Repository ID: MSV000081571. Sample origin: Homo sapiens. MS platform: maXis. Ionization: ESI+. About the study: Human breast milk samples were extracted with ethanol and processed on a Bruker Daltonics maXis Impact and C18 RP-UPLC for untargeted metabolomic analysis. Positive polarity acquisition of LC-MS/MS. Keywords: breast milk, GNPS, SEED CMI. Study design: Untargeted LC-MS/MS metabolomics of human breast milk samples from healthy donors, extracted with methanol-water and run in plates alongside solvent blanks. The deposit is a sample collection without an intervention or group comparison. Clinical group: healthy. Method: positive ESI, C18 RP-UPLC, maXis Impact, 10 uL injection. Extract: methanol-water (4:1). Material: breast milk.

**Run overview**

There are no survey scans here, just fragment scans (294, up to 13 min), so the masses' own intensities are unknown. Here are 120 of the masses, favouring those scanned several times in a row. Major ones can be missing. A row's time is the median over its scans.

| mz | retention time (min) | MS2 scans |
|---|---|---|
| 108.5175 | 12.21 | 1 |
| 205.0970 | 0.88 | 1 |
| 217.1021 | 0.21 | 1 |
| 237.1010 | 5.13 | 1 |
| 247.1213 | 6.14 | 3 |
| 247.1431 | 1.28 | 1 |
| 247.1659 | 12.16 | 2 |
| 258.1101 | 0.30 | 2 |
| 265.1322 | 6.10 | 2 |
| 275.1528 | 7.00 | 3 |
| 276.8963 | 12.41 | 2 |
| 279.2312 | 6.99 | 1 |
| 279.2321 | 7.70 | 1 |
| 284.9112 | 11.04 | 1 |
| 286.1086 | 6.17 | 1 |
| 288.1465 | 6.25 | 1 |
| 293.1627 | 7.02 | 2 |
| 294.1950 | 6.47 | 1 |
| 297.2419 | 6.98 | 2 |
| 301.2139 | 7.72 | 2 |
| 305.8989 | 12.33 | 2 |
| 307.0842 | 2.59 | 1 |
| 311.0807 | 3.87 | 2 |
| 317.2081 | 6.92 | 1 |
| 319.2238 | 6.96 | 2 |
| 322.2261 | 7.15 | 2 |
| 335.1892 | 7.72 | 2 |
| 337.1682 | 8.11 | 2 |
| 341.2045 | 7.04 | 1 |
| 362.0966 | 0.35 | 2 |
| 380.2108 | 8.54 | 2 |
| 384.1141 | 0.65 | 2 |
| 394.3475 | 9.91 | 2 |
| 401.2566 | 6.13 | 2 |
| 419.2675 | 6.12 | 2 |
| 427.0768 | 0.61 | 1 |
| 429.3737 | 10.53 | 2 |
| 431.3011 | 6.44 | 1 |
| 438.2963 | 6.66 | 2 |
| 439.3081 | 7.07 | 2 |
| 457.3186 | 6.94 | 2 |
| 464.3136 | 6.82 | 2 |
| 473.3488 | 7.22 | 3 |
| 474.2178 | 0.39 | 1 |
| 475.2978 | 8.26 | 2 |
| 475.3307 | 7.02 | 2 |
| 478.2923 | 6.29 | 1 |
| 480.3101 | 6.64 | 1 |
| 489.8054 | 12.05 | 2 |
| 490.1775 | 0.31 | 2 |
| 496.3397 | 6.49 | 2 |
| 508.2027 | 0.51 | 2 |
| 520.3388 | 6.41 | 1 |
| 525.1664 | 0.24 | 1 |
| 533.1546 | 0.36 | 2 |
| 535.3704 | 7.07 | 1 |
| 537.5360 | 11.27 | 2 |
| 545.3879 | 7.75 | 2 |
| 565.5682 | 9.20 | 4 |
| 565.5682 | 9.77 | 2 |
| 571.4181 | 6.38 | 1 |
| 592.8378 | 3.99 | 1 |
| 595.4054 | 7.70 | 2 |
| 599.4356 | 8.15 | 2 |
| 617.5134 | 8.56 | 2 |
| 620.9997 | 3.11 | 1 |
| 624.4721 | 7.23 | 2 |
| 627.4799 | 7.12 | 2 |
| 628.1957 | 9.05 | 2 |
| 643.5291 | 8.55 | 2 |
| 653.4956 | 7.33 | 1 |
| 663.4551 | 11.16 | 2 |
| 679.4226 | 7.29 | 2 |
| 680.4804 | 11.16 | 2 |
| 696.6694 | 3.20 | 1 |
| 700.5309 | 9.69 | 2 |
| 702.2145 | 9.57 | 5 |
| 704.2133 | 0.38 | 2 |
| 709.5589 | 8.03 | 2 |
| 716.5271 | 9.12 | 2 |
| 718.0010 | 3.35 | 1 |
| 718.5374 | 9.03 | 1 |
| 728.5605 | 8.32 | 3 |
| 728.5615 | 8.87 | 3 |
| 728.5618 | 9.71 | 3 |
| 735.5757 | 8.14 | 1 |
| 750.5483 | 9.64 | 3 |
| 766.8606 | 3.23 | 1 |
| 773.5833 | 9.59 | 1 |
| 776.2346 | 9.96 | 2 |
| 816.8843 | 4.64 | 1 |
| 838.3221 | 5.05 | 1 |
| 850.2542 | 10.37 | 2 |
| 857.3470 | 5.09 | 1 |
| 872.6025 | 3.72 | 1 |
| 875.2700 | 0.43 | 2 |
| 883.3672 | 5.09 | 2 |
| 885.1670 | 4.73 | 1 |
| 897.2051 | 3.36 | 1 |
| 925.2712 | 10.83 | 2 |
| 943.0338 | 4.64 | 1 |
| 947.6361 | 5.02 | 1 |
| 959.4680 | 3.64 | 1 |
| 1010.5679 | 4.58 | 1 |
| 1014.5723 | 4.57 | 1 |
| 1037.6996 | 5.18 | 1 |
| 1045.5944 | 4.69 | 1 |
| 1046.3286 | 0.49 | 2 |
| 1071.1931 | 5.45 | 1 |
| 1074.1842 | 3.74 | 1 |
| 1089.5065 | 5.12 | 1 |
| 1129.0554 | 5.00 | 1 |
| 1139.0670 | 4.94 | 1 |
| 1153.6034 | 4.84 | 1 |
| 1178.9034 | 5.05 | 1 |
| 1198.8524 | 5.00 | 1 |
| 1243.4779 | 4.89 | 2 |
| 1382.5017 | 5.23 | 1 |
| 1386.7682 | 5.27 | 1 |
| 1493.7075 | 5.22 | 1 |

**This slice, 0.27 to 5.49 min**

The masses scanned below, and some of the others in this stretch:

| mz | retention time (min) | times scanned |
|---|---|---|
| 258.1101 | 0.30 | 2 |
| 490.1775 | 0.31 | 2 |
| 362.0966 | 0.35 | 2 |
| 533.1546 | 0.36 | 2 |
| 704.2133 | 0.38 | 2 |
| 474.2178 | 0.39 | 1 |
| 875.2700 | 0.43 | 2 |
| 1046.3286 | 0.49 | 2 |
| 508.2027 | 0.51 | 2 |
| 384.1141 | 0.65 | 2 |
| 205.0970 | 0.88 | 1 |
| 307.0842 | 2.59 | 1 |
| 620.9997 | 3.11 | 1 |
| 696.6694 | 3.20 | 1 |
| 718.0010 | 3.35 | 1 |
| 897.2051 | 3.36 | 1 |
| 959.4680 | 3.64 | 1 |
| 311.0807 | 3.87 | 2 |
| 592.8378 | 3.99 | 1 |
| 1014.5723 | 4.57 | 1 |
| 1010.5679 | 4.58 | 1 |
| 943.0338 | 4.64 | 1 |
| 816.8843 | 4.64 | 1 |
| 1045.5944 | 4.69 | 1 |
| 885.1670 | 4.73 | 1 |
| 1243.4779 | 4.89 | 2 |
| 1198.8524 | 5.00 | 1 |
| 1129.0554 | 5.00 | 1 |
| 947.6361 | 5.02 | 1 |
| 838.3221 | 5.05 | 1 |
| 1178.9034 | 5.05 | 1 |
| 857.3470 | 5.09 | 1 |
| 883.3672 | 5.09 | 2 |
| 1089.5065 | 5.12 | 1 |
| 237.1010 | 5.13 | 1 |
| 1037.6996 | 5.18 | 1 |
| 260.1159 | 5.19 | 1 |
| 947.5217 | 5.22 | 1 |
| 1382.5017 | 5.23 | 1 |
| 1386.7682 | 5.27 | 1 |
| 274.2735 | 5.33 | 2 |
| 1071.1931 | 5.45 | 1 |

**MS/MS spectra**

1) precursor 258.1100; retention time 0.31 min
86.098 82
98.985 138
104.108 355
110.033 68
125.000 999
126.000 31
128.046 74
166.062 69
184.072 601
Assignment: [M+H]+, C8H20NO6P, C[N+](C)(C)CCOP(=O)([O-])OCC(O)CO, Glycero-3-phosphocholine [level 2].
Assigned peaks:
  184.072 C5H15NO4P+ phosphocholine head group
  166.062 C5H13NO3P+ (*P(=O)([O-])OCC[N+](C)(C)C)
  125.000 C2H6O4P+
  104.108 C5H14NO+ choline
  98.985 H4O4P+

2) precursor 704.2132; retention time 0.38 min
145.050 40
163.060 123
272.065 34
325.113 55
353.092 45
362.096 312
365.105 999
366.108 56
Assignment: Precursor ion composition C21H43N3O21P+; no structure assigned.
Assigned peaks:
  325.113 C12H21O10+
  163.060 C6H11O5+

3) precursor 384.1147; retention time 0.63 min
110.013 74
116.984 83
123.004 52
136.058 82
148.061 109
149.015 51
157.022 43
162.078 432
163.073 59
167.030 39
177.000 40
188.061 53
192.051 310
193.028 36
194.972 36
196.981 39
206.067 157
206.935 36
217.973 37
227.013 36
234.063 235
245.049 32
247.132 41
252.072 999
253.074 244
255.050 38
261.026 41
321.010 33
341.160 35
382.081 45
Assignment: [M+H]+ of C14H17N5O8. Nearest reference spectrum S-N6-succinyladenosine, O=C(O)CC(Nc1ncnc2c1ncn2C1OC(CO)C(O)C1O)C(=O)O; the fit is partial, so an isomer is as likely.
Assigned peaks:
  252.072 C9H10N5O4+
  162.078 C7H8N5+

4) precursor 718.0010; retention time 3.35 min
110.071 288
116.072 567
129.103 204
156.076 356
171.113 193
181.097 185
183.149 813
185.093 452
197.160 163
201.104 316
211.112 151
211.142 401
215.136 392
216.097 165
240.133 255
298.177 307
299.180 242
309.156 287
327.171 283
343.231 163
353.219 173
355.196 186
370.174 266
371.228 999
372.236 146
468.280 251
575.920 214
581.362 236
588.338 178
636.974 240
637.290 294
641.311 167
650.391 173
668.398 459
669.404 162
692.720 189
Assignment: Fragments with one fitting formula: 129.103 C6H13N2O+, 110.071 C5H8N3+. No confident formula. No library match.

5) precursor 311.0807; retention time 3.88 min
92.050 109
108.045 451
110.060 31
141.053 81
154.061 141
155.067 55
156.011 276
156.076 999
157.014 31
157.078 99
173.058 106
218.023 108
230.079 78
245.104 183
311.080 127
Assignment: [M+H]+ of C12H14N4O4S, probably Sulfadimethoxine, COc1cc(NS(=O)(=O)c2ccc(N)cc2)nc(OC)n1. (p = 0.78).
Possible structures for C12H14N4O4S [M+H]+ (probability):
  Sulfadimethoxine, COc1cc(NS(=O)(=O)c2ccc(N)cc2)nc(OC)n1: 78%
  sulphamoprine, COc1cc(OC)nc(NS(=O)(=O)c2ccc(N)cc2)n1: 9%
  Sulfadoxine, COc1ncnc(NS(=O)(=O)c2ccc(N)cc2)c1OC: 5%
  none of these: 8%
Assigned peaks:
  311.080 C12H15N4O4S+ (precursor)
  245.104 C12H13N4O2+ (H2O2S lost)
  218.023 C6H8N3O4S+ (*S(=O)(=O)Nc1cc(OC)nc(OC)n1)
  173.058 C9H7N3O+•
  156.076 C6H10N3O2+ (*Nc1cc(OC)nc(OC)n1)
  156.011 C6H6NO2S+ (*S(=O)(=O)c1ccc(N)cc1)
  154.061 C6H8N3O2+ (*Nc1cc(OC)nc(OC)n1)
  108.045 C6H6NO+
  92.050 C6H6N+ (*c1ccc(N)cc1)

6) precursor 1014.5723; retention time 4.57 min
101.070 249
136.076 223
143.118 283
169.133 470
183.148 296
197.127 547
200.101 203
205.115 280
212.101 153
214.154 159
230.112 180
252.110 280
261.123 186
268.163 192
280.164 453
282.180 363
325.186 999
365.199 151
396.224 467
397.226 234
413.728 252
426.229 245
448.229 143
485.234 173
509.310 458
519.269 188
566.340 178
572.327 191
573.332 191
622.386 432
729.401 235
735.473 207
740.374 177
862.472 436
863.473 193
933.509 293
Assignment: Fragments with one fitting formula: 143.118 C7H15N2O+, 136.076 C8H10NO+, 101.070 C4H9N2O+. No confident formula. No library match.

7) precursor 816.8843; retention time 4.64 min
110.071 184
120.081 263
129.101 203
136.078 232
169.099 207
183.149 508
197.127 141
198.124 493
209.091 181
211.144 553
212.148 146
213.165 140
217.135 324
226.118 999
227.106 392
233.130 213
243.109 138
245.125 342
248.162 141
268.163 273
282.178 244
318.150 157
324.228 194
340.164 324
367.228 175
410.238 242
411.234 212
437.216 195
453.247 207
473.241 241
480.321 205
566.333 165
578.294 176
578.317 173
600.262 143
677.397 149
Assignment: Fragments with one fitting formula: 120.081 C8H10N+, 110.071 C5H8N3+. No confident formula. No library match.

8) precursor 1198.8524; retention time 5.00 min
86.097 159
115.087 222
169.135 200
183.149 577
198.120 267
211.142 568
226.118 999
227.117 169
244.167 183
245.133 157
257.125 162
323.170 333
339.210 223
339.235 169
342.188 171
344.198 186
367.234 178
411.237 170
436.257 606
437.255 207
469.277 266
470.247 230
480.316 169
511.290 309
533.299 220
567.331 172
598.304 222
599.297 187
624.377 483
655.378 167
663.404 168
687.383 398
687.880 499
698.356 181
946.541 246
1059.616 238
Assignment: C63H112N11O11+; most likely C63H113N11O12 as [M+H-H2O]+. No structure assigned. (p = 1.00).
Possible structures (probability):
  Alisporivir, CC=CCC(C)C(O)C1C(=O)NC(CC)C(=O)N(C)C(C)C(=O)N(CC)C(C(C)C)C(=O)NC(C(C)C)C(=O)N(C)C(CC(C)C)C(=O)NC(C)C(=O)NC(C)C(=O)N(C)C(CC(C)C)C(=O)N(C)C(CC(C)C)C(=O)N(C)C(C(C)C)C(=O)N1C as [M+H-H2O]+: 27%
  C=CC=CCC(C)CC1C(=O)NC(CC)C(=O)N(C)CC(=O)N(C)C(CC(C)C)C(=O)NC(C(C)C)C(=O)N(C)C(CC(C)C)C(=O)NC(C)C(=O)NC(C)C(=O)N(C)C(CC(C)C)C(=O)N(C)C(CC(C)C)C(=O)N(C)C(C(C)C)C(=O)N1C as [M+H]+: 7%
  none of these: 66%
Assigned peaks:
  344.198 C19H26N3O3+
  244.167 C11H22N3O3+
  226.118 C10H16N3O3+
  183.149 C10H19N2O+
  115.087 C5H11N2O+
  86.097 C5H12N+

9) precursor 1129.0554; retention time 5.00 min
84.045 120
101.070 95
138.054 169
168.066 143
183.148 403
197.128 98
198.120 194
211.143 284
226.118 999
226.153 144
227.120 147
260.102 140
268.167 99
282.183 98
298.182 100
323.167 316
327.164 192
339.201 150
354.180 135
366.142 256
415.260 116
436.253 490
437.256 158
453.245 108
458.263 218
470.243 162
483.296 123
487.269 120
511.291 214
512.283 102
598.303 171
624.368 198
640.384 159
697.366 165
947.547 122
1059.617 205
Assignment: Fragments with one fitting formula: 168.066 C8H10NO3+, 101.070 C4H9N2O+. No confident formula. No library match.

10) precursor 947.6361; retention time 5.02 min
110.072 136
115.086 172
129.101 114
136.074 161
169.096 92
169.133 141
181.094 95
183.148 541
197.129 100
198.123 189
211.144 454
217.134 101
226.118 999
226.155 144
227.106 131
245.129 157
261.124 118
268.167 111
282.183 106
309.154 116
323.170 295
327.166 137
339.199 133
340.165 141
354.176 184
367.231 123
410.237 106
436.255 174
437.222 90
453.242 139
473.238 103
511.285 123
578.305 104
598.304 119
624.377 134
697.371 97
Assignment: Fragments with one fitting formula: 115.086 C5H11N2O+. No confident formula. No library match.

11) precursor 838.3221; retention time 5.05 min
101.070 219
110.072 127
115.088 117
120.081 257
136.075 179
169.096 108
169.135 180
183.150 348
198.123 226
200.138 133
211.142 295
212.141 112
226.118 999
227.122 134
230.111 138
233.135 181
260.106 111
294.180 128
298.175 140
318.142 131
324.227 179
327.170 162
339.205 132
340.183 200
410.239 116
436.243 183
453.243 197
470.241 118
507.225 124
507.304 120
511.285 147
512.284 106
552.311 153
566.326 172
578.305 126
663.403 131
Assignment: Fragments with one fitting formula: 120.081 C8H10N+. No confident formula. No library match.

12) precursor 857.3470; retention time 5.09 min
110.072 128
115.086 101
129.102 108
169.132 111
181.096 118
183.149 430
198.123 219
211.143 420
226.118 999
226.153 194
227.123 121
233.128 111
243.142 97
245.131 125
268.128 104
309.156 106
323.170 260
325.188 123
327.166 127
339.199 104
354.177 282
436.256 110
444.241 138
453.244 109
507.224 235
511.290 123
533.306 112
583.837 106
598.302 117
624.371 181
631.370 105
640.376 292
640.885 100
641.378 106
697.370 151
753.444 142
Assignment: Fragments with one fitting formula: 129.102 C6H13N2O+, 115.086 C5H11N2O+. No confident formula. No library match.

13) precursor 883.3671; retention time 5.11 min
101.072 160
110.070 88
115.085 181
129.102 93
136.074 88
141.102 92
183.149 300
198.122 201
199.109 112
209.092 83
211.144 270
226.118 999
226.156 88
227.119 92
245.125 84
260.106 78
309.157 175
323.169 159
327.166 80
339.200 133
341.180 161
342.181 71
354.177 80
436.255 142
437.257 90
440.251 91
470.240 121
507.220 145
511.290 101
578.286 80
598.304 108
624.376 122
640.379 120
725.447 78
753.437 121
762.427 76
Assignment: Fragments with one fitting formula: 129.102 C6H13N2O+, 110.070 C5H8N3+, 101.072 C4H9N2O+. No confident formula. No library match.

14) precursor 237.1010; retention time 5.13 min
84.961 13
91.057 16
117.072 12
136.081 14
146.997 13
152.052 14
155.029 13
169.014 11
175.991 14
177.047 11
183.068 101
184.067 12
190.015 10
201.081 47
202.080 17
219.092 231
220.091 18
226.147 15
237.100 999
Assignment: Neutral losses: H2O to 219.092. Formula candidates: C15H13N2O+, score 0.83. The first would be C15H12N2O as [M+H]+. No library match.

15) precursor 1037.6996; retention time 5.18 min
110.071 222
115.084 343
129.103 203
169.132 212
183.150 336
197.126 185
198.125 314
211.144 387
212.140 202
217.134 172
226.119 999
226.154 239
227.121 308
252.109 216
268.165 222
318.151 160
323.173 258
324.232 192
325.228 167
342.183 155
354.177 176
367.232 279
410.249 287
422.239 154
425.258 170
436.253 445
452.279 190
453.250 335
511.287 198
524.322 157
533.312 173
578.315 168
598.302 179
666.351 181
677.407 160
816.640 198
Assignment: Fragments with one fitting formula: 129.103 C6H13N2O+, 110.071 C5H8N3+. No confident formula. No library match.

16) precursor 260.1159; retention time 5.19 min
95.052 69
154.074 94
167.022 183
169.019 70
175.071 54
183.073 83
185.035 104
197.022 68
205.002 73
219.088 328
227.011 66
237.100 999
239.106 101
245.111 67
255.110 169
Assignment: Reads as metal adduct ion. (p = 0.73)

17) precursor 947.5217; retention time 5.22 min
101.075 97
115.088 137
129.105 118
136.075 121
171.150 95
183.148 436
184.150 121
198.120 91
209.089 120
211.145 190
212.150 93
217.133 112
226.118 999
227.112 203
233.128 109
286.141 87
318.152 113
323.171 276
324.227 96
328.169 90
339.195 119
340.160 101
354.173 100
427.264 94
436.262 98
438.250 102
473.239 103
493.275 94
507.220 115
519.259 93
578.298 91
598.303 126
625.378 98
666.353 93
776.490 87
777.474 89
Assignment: Fragments with one fitting formula: 171.150 C9H19N2O+. No confident formula. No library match.

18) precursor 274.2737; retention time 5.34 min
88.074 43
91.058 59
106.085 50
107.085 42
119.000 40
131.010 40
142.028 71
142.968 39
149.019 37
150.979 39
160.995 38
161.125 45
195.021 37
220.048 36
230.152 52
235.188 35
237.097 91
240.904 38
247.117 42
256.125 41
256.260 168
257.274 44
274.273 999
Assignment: Tentative composition C16H36NO2+.

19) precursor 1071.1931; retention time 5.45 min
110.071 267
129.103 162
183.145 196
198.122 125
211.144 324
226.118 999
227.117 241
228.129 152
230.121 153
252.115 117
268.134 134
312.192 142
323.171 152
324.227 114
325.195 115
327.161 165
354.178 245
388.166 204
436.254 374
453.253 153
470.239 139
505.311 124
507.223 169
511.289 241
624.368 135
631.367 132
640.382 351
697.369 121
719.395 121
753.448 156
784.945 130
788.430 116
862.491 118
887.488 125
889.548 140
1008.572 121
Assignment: Fragments with one fitting formula: 129.103 C6H13N2O+, 110.071 C5H8N3+. No confident formula. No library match.

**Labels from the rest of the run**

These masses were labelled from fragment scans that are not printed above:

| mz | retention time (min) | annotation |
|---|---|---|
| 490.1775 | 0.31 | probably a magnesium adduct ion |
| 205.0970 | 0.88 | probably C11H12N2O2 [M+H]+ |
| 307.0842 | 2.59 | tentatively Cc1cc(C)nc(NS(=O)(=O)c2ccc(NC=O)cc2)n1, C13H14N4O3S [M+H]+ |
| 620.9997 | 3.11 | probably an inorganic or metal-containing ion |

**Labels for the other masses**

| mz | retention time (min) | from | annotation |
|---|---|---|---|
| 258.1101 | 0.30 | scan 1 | putatively Glycero-3-phosphocholine, C8H20NO6P [M+H]+ |
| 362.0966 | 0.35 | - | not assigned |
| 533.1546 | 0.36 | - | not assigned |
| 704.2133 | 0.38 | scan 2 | C21H43N3O21P+ |
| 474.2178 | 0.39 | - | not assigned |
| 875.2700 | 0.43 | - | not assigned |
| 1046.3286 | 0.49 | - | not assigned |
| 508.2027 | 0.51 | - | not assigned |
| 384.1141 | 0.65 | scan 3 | tentatively S-N6-succinyladenosine or an isomer, C14H17N5O8 [M+H]+ |
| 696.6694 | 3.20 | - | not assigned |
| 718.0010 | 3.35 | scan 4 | not assigned |
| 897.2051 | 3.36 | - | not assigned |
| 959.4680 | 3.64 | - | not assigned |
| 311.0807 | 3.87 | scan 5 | likely Sulfadimethoxine, C12H14N4O4S [M+H]+, often an added standard |
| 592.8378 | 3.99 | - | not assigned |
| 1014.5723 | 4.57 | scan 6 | not assigned |
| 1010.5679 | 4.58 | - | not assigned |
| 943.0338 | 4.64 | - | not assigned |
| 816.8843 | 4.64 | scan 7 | not assigned |
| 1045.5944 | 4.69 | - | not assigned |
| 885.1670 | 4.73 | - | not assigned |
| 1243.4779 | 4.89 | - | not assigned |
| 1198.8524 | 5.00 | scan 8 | probably C63H113N11O12 [M+H-H2O]+ |
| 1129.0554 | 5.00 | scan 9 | not assigned |
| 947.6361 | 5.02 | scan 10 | not assigned |
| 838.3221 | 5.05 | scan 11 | not assigned |
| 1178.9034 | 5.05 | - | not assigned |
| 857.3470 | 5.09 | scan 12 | not assigned |
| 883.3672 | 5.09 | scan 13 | not assigned |
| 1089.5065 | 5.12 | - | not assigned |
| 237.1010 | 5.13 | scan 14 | not assigned |
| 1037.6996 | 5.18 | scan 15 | not assigned |
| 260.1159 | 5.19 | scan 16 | probably a metal adduct ion |
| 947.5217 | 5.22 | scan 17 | not assigned |
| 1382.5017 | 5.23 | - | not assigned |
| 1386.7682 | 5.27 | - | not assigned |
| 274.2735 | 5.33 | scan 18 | tentatively C16H36NO2+ |
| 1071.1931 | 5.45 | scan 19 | not assigned |